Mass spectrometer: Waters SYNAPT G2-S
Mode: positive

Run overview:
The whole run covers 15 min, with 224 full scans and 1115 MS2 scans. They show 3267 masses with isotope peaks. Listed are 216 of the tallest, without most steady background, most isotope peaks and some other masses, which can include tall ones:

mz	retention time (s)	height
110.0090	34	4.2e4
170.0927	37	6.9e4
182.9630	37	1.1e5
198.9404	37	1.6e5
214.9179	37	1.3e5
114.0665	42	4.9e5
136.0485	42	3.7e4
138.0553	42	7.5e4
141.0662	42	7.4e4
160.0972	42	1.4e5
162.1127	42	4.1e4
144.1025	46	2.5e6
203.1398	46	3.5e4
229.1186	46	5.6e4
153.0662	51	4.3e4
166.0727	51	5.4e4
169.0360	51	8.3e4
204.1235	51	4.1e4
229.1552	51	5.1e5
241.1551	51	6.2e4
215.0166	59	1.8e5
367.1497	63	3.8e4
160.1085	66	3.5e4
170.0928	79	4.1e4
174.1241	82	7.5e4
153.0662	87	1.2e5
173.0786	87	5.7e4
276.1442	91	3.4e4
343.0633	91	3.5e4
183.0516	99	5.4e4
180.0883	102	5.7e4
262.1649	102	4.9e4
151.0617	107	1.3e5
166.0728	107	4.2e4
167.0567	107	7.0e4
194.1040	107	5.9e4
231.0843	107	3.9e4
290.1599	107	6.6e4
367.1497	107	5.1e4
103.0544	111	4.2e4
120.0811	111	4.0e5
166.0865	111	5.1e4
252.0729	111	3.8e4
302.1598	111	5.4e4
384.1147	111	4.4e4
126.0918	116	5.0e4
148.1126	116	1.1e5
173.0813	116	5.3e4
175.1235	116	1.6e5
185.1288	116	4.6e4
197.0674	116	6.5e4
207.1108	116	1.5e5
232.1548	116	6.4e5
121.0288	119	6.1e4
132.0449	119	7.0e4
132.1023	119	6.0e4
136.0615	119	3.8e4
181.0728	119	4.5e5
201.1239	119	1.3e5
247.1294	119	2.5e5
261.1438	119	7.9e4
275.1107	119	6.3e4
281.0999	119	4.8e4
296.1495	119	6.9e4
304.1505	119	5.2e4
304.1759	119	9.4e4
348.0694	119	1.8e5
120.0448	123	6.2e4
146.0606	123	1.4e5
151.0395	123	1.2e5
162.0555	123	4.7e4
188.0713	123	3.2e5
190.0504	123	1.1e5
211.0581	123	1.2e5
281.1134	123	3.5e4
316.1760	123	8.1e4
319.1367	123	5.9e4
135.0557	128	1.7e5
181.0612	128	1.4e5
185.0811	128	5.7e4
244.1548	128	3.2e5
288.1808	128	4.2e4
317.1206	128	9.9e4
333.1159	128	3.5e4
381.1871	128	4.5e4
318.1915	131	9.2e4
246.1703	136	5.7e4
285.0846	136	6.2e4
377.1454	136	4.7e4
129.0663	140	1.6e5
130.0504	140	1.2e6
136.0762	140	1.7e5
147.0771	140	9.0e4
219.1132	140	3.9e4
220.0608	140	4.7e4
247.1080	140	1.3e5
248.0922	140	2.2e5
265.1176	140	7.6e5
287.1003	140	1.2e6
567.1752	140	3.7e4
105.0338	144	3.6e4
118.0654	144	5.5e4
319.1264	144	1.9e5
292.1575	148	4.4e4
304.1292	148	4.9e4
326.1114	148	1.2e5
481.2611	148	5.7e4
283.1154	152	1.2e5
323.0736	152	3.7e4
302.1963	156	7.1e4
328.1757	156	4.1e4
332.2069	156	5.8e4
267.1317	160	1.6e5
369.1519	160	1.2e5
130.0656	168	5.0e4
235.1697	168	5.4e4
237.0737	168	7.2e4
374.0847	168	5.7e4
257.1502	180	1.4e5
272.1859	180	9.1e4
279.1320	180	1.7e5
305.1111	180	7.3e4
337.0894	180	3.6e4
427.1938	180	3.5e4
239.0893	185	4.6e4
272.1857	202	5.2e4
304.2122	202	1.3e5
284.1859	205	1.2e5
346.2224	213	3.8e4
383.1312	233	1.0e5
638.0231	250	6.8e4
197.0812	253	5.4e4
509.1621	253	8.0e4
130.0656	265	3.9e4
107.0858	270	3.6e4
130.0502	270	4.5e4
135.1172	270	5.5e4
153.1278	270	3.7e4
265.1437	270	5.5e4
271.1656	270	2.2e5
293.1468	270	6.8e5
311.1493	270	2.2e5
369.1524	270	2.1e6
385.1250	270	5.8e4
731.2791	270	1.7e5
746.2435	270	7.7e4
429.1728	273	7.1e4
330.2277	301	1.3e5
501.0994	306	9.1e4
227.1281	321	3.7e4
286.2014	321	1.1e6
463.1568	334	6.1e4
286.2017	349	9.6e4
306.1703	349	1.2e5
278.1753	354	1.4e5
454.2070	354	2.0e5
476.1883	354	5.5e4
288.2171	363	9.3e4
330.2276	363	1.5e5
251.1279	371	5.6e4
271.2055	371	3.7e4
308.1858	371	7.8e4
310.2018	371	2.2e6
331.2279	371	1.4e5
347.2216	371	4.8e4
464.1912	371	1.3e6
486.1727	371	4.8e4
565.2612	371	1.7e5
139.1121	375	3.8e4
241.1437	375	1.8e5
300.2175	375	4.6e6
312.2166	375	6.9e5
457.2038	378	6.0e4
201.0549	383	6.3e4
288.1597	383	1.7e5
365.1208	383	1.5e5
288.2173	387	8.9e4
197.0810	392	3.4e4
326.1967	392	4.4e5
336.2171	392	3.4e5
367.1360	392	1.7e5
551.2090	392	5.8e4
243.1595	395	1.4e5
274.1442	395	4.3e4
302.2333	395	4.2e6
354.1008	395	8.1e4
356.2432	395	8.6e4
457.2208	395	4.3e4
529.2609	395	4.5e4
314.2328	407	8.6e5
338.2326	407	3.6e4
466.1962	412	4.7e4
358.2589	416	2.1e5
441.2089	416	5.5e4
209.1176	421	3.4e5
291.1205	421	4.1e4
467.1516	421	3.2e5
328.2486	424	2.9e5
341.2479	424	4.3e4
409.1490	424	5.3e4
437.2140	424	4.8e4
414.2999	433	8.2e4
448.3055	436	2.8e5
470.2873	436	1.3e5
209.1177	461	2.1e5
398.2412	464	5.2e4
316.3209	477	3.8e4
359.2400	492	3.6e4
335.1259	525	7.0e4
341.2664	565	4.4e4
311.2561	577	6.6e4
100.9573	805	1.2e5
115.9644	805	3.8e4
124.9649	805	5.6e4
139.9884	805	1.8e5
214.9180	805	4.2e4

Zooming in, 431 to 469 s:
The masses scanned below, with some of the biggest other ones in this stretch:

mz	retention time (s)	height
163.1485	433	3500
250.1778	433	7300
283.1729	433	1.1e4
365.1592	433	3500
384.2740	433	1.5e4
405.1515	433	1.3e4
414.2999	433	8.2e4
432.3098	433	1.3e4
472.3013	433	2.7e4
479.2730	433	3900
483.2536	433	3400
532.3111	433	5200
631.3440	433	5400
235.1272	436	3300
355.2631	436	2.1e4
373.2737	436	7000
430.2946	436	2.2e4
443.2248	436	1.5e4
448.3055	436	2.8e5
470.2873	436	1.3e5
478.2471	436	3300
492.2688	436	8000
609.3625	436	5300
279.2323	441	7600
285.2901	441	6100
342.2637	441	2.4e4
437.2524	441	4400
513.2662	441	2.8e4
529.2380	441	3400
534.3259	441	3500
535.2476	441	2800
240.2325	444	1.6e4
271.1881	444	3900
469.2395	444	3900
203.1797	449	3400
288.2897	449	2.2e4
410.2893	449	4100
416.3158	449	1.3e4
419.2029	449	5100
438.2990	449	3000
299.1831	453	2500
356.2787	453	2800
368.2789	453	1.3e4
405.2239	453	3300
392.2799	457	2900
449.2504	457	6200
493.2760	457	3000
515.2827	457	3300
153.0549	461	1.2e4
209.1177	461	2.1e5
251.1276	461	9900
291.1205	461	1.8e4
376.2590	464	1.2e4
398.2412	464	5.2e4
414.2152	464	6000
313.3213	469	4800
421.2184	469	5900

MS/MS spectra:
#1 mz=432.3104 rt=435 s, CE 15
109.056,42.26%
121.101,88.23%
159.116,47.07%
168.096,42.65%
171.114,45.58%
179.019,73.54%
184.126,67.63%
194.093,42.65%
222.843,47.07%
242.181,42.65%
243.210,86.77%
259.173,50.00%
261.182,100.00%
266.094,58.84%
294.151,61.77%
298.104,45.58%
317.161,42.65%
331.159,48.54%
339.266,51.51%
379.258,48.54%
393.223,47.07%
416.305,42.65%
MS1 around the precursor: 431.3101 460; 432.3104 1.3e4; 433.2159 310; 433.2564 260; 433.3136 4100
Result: Ion formula probably C26H42NO4+. Much of the strong signal is not assigned to this ion.

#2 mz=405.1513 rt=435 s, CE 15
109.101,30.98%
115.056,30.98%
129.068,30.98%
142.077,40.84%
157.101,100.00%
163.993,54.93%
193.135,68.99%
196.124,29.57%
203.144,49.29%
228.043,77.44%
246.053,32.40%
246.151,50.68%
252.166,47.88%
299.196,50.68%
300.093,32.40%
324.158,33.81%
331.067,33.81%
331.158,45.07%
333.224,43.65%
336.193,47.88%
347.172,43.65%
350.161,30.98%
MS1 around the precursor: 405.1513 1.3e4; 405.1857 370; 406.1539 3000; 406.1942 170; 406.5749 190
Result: The ion is C19H26NaO8+. This scan alone may not settle the call. Much of the strong signal is not assigned to this ion.

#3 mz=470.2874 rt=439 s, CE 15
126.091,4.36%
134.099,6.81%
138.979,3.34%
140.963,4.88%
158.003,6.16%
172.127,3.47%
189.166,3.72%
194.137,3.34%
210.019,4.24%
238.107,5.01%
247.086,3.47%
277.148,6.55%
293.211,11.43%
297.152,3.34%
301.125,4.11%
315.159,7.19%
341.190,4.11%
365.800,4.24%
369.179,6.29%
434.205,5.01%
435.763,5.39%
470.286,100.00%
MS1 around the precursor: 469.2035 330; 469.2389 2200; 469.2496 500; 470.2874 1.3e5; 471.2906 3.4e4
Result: The ion is C26H41NNaO5+. This scan alone may not settle the call.

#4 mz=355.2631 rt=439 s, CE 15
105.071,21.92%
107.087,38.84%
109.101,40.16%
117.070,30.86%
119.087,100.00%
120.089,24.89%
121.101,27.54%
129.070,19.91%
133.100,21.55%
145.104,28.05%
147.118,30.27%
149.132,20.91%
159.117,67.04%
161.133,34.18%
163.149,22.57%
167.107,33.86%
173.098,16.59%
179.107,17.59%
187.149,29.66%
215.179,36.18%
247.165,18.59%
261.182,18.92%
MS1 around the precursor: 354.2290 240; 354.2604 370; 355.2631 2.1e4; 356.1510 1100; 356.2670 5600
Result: Ion formula probably C24H35O2+. Confidence 0.87.
Peak assignments:
215.179 C16H23+ (C8H12O2 lost)
187.149 C14H19+ (C10H16O2 lost)
179.107 C11H15O2+ (C13H20 lost)
167.107 C10H15O2+ (C14H20 lost)
163.149 C12H19+ (C12H16O2 lost)
161.133 C12H17+ (C12H18O2 lost)
159.117 C12H15+ (C12H20O2 lost)
149.132 C11H17+
147.118 C11H15+
133.100 C10H13+
129.070 C10H9+
121.101 C9H13+
119.087 C9H11+
117.070 C9H9+
109.101 C8H13+
107.087 C8H11+
105.071 C8H9+

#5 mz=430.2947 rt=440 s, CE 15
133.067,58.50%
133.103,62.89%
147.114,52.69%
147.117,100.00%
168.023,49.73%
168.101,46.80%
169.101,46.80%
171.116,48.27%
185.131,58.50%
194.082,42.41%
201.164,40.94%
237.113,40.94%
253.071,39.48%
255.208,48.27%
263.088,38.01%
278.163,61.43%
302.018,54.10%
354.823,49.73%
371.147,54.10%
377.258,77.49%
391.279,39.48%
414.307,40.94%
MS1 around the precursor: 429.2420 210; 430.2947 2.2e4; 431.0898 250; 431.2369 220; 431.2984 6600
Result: Ion formula probably C26H40NO4+. Much of the strong signal is not assigned to this ion.

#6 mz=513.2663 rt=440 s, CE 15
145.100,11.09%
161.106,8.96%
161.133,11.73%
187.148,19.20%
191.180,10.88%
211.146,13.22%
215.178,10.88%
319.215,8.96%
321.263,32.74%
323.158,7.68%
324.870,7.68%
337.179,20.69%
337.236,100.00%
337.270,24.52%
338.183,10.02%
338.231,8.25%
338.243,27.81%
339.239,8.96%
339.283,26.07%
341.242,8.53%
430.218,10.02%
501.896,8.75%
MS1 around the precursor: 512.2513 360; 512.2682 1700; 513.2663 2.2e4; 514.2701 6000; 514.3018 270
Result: C24H42NaO10+; most likely C24H42O10 as [M+Na]+. No structure assigned. Confidence 0.74. Class: Fatty Acyls. This scan alone may not settle the call.
Candidates for C24H42O10 [M+Na]+, with the chance of each:
6% 10-Hydroxy-octadec-12Z-enoate-9-glucuronide, CCCCCC=CCC(O)C(CCCCCCCC(=O)O)OC1OC(C(=O)O)C(O)C(O)C1O
5% 9-Hydroxy-10-O-glucuronoside-12Z-octadecenoate, CCCCCC=CCC(OC1OC(C(=O)O)C(O)C(O)C1O)C(O)CCCCCCCC(=O)O
4% 12-Hydroxy-13-O-glucuronoside-octadec-9Z-enoate, CCCCCC(O)C(CC=CCCCCCCCC(=O)O)OC1OC(C(=O)O)C(O)C(O)C1O
4% 12-O-Glucuronoside-13-hydroxyoctadec-9Z-enoate, CCCCCC(OC1OC(C(=O)O)C(O)C(O)C1O)C(O)CC=CCCCCCCCC(=O)O
81% other
Peak assignments:
341.242 C21H34NaO2+ (C3H8O8 lost)
339.239 C16H35O7+ (C8H7NaO3 lost)
337.270 C19H38NaO3+ (C5H4O7 lost)
337.236 C18H34NaO4+ (C6H8O6 lost)
321.263 C17H37O5+ (C7H5NaO5 lost)
191.180 C14H23+
187.148 C14H19+
161.133 C12H17+
145.100 C11H13+

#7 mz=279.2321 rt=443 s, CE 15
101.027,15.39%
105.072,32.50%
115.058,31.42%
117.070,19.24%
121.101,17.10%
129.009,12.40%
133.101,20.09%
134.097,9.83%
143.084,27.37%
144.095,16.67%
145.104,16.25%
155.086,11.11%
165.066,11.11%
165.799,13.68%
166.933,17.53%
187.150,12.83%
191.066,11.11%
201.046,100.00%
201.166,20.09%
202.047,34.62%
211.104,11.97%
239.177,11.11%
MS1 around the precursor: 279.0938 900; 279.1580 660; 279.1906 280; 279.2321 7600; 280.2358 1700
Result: Ion formula probably C18H31O2+. This scan alone may not settle the call. Much of the strong signal is not assigned to this ion.

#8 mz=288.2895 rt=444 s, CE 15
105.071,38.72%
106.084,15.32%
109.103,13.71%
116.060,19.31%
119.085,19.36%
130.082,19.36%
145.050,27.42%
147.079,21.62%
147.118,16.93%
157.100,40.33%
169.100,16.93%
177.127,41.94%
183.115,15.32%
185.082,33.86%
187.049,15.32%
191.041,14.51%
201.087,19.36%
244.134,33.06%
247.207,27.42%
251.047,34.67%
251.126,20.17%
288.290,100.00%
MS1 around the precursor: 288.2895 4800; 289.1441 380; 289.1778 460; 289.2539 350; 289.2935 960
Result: Ion formula probably C17H38NO2+. This scan alone may not settle the call. Much of the strong signal is not assigned to this ion.

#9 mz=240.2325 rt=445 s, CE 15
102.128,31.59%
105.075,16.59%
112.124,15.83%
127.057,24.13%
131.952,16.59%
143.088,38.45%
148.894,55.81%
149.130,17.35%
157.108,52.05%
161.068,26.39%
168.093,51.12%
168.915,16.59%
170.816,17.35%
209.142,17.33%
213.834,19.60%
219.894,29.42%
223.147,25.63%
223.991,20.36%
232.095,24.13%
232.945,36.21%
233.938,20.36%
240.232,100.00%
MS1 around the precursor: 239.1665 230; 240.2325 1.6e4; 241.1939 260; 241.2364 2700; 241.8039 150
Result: The ion is C15H30NO+. This scan alone may not settle the call. Much of the strong signal is not assigned to this ion.

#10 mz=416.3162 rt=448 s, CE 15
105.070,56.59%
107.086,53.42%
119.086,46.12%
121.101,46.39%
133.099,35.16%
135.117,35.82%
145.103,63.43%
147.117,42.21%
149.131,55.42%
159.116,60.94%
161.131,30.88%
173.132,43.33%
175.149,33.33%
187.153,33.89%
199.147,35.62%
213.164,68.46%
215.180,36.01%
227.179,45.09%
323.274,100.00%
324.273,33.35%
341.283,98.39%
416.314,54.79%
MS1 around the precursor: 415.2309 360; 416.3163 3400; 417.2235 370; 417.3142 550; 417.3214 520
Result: [M+H-H2O]+ of C26H43NO4; a weak lead is Glycolithocholic acid, CC(CCC(=O)NCC(=O)O)C1CCC2C3CCC4CC(O)CCC4(C)C3CCC12C or something close to it. Confidence 0.60. Class: Steroids and steroid derivatives.
Peak assignments:
416.314 precursor
341.283 C24H37O+ (C2H5NO2 lost)
323.274 C24H35+ (C2H7NO3 lost)
227.179 C17H23+ (C9H19NO3 lost)
215.180 C16H23+
213.164 C16H21+
199.147 C15H19+
175.149 C13H19+
173.132 C13H17+
161.131 C12H17+
159.116 C12H15+
147.117 C11H15+
135.117 C10H15+
121.101 C9H13+
119.086 C9H11+
107.086 C8H11+
105.070 C8H9+

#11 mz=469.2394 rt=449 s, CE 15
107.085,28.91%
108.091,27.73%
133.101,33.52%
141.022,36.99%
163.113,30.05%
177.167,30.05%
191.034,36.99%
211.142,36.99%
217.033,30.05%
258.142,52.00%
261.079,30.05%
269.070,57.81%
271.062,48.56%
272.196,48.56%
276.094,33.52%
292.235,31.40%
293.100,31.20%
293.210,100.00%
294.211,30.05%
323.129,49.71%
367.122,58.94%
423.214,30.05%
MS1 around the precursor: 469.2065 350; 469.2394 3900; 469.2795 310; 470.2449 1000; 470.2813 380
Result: Precursor loses C6H8O6 to 293.210. Small ions: 163.113 C11H15O+, 133.101 C10H13+. Formula: undetermined. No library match.

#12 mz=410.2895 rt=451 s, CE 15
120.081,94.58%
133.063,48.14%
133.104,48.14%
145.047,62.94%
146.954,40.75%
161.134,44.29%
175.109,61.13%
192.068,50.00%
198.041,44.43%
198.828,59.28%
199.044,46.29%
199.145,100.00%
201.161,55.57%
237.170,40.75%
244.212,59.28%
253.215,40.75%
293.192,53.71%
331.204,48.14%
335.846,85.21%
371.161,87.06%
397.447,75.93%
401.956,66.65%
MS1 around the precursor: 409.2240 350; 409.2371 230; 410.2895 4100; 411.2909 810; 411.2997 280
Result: Ion formula probably C23H40NO5+. This scan alone may not settle the call. Much of the strong signal is not assigned to this ion.

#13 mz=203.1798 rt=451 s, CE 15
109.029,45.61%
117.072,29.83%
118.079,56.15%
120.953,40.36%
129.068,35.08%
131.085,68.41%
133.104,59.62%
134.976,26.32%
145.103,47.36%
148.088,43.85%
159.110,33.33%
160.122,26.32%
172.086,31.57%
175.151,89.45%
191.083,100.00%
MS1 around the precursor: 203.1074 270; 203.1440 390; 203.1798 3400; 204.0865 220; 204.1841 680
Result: The ion is C15H23+. This scan alone may not settle the call. Much of the strong signal is not assigned to this ion.

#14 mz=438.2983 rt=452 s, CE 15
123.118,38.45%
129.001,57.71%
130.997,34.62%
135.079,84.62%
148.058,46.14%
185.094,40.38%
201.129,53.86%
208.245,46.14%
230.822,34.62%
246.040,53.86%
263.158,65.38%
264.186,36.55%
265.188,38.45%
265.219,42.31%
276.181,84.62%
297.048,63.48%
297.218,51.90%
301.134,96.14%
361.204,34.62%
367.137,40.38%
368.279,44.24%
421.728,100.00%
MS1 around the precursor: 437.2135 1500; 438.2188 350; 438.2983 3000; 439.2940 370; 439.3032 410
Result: Ion formula probably C26H41NNaO3+. This ion alone may not settle the call. Much of the strong signal is not assigned to this ion.

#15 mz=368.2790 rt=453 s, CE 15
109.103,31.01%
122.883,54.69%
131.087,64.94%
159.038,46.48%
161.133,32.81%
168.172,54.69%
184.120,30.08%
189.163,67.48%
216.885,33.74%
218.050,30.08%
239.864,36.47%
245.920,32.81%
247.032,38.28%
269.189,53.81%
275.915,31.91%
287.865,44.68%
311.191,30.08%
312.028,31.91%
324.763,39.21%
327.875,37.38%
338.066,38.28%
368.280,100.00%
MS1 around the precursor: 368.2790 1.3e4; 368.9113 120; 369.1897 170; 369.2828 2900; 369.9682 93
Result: Ion formula probably C21H38NO4+. Much of the strong signal is not assigned to this ion.

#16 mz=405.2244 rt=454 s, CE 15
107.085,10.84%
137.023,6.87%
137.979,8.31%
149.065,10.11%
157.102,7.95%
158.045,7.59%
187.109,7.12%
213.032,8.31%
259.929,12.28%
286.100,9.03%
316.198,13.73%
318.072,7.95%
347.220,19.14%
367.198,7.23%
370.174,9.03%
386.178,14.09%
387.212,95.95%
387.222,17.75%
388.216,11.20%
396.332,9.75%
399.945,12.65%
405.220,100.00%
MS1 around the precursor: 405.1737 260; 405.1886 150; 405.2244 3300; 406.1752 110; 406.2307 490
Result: Precursor loses H2O to 387.212. Small ions: 157.102 C12H13+. Candidate ion formulas, none certain: C18H33N2O8+, score 0.22. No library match.

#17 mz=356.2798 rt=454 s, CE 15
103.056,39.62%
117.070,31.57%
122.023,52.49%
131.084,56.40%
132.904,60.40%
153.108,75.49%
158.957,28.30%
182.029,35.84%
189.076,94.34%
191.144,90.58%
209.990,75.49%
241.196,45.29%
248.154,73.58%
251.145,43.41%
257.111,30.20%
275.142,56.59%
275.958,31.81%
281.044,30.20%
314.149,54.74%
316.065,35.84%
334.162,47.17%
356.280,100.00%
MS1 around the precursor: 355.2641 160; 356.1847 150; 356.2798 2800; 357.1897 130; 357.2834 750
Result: Ion formula probably C20H38NO4+. This scan alone may not settle the call. Much of the strong signal is not assigned to this ion.

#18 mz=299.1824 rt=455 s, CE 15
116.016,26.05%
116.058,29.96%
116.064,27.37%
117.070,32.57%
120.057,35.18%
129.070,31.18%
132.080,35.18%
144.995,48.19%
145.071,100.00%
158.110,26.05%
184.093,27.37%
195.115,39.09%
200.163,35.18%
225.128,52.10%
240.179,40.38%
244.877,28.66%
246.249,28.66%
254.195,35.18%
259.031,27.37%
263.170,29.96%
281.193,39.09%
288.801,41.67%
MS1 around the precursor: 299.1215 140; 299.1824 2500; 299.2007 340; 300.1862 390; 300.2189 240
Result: Small ions: 129.070 C10H9+. Formula: undetermined. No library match.

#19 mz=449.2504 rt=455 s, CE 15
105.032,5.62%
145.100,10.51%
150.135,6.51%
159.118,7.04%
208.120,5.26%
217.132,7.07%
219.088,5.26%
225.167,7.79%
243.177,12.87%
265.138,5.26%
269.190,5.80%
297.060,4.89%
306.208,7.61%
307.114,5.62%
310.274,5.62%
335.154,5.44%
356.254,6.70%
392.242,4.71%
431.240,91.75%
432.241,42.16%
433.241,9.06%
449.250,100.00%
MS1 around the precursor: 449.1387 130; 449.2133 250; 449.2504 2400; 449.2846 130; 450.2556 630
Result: Ion formula probably C23H38NaO7+. Confidence 0.60.
Peak assignments:
449.250 precursor
431.240 C23H36NaO6+ (H2O lost)
307.114 C14H20NaO6+ (C9H18O lost)
269.190 C17H26NaO+ (C6H12O6 lost)
243.177 C17H23O+
219.088 C9H15O6+
159.118 C12H15+
105.032 C5H6NaO+

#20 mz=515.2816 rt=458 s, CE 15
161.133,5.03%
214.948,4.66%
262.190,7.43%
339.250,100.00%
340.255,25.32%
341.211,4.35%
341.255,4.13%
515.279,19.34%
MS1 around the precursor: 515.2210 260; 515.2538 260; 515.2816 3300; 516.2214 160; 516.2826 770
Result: Precursor loses C6H8O6 to 339.250. Small ions: 161.133 C12H17+. Formula: undetermined. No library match.

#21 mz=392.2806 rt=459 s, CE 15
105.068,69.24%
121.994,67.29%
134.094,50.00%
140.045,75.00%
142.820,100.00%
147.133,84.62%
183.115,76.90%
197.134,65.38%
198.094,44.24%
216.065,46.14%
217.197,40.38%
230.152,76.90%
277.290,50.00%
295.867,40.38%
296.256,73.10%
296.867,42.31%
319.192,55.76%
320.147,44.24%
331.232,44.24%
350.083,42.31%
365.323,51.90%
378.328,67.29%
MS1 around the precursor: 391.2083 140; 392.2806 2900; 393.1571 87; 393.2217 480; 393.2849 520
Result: Ion formula probably C23H38NO4+. This scan alone may not settle the call. Much of the strong signal is not assigned to this ion.

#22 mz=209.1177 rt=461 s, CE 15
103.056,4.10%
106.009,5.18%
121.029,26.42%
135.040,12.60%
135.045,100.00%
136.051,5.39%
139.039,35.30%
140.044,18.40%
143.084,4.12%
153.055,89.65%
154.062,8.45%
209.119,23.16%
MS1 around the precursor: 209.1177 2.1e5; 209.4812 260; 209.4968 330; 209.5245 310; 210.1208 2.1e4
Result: Ion formula probably C12H17O3+. Confidence 0.84.
Peak assignments:
209.119 precursor
153.055 C8H9O3+ (C4H8 lost)
139.039 C7H7O3+ (C5H10 lost)
135.045 C8H7O2+ (C4H10O lost)
121.029 C7H5O2+ (C5H12O lost)

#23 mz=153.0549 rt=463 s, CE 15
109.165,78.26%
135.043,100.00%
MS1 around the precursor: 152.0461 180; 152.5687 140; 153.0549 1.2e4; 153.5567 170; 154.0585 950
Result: Elutes with scan 22, whose fragments include this mass, so it may be a piece broken off in the ion source. From this scan alone: The ion is C8H9O3+. Possibly formed in the source.

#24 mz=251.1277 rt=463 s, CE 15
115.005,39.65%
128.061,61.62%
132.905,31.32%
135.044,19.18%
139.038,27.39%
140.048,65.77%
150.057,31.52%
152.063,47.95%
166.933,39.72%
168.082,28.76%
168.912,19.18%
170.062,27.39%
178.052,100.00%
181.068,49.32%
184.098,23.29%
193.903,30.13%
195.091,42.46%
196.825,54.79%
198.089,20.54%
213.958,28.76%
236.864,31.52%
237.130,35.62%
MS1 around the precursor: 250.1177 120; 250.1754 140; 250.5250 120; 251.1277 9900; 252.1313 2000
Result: Ion formula probably C14H19O4+. This scan alone may not settle the call. Much of the strong signal is not assigned to this ion.

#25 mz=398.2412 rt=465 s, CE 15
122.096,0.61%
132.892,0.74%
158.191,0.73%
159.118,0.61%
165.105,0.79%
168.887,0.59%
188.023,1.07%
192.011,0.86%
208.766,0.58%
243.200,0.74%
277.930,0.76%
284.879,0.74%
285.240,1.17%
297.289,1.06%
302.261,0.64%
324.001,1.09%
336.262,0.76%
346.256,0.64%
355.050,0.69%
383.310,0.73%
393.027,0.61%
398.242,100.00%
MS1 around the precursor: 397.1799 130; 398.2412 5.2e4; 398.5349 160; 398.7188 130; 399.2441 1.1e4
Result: The ion is C21H33N3NaO3+. This ion alone may not settle the call.

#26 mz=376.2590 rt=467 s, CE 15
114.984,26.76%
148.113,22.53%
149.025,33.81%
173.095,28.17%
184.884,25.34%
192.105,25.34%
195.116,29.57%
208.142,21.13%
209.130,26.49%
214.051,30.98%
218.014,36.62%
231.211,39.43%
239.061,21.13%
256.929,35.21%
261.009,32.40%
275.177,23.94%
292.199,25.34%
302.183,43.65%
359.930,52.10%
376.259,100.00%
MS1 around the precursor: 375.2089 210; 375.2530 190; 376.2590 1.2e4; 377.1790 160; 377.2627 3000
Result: Comes out with scan 25, and the two masses fit one molecule, C21H33N3O3, as [M+Na]+ there and [M+H]+ here. So this ion is probably C21H34N3O3+.

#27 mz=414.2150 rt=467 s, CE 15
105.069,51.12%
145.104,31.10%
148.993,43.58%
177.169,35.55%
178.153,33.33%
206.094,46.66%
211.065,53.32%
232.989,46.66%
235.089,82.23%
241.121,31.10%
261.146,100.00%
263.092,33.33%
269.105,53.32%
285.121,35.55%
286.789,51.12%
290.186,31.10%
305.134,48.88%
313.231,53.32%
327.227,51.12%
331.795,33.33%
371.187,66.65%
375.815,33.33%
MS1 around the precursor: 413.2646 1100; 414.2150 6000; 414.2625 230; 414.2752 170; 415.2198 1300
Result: Elutes with scan 25, and the two masses fit one molecule, C21H33N3O3, as [M+Na]+ there and [M+K]+ here. That would make the ion C21H33KN3O3+.

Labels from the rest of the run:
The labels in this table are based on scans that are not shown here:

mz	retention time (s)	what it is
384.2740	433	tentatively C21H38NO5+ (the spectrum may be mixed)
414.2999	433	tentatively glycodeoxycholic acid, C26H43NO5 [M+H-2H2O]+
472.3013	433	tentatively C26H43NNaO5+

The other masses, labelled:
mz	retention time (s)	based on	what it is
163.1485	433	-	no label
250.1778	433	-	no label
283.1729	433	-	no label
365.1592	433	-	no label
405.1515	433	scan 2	probably C19H26NaO8+ (the spectrum may be mixed)
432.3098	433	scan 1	tentatively C26H42NO4+ (the spectrum may be mixed)
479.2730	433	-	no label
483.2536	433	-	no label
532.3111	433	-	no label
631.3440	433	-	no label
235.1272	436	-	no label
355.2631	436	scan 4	tentatively C24H35O2+
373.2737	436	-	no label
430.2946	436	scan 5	tentatively C26H40NO4+ (the spectrum may be mixed)
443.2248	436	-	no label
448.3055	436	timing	probably [M+H]+ of the molecule that gives 470.2873 (C26H41NO5)
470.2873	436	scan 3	probably C26H41NNaO5+, which with 448.3055 and 492.2688 fits [M+Na]+ of C26H41NO5
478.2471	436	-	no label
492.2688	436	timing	probably [M+2Na-H]+ of the molecule that gives 470.2873 (C26H41NO5)
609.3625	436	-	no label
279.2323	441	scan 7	tentatively C18H31O2+ (the spectrum may be mixed)
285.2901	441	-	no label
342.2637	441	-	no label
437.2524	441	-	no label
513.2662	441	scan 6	probably C24H42O10 [M+Na]+
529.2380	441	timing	probably [M+K]+ of the molecule that gives 513.2662 (C24H42O10)
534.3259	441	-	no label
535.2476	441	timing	probably [M+2Na-H]+ of the molecule that gives 513.2662 (C24H42O10)
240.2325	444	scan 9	probably C15H30NO+ (the spectrum may be mixed)
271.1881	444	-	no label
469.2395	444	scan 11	no label
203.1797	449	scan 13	probably C15H23+ (the spectrum may be mixed)
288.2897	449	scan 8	tentatively C17H38NO2+ (the spectrum may be mixed)
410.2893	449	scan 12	tentatively C23H40NO5+ (the spectrum may be mixed)
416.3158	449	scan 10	tentatively Glycolithocholic acid or an isomer, C26H43NO4 [M+H-H2O]+
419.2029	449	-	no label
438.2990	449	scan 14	tentatively C26H41NNaO3+ (the spectrum may be mixed)
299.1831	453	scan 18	no label
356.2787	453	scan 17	tentatively C20H38NO4+ (the spectrum may be mixed)
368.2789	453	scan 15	tentatively C21H38NO4+ (the spectrum may be mixed)
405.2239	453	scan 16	no label
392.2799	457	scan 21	tentatively C23H38NO4+ (the spectrum may be mixed)
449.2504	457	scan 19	tentatively C23H38NaO7+
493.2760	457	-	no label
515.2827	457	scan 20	no label
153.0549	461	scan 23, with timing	C8H9O3+, probably an in-source fragment of the molecule that gives 209.1177 (tentatively C12H17O3+)
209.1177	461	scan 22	tentatively C12H17O3+
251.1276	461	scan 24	tentatively C14H19O4+ (the spectrum may be mixed)
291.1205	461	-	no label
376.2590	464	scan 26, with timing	probably [M+H]+ of the molecule that gives 398.2412 (C21H33N3O3)
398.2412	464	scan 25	probably C21H33N3NaO3+, which with 376.2590 and 414.2152 fits [M+Na]+ of C21H33N3O3
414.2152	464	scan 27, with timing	probably [M+K]+ of the molecule that gives 398.2412 (C21H33N3O3)
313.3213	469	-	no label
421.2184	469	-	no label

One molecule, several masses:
- At 436 s, 3 masses probably come from one molecule, C26H41NO5: 470.2873 [M+Na]+, 448.3055 [M+H]+ and 492.2688 [M+2Na-H]+.
- At 441 s, 3 masses probably come from one molecule, C24H42O10: 513.2662 [M+Na]+, 529.2380 [M+K]+ and 535.2476 [M+2Na-H]+.
- At 464 s, 3 masses probably come from one molecule, C21H33N3O3: 398.2412 [M+Na]+, 376.2590 [M+H]+ and 414.2152 [M+K]+.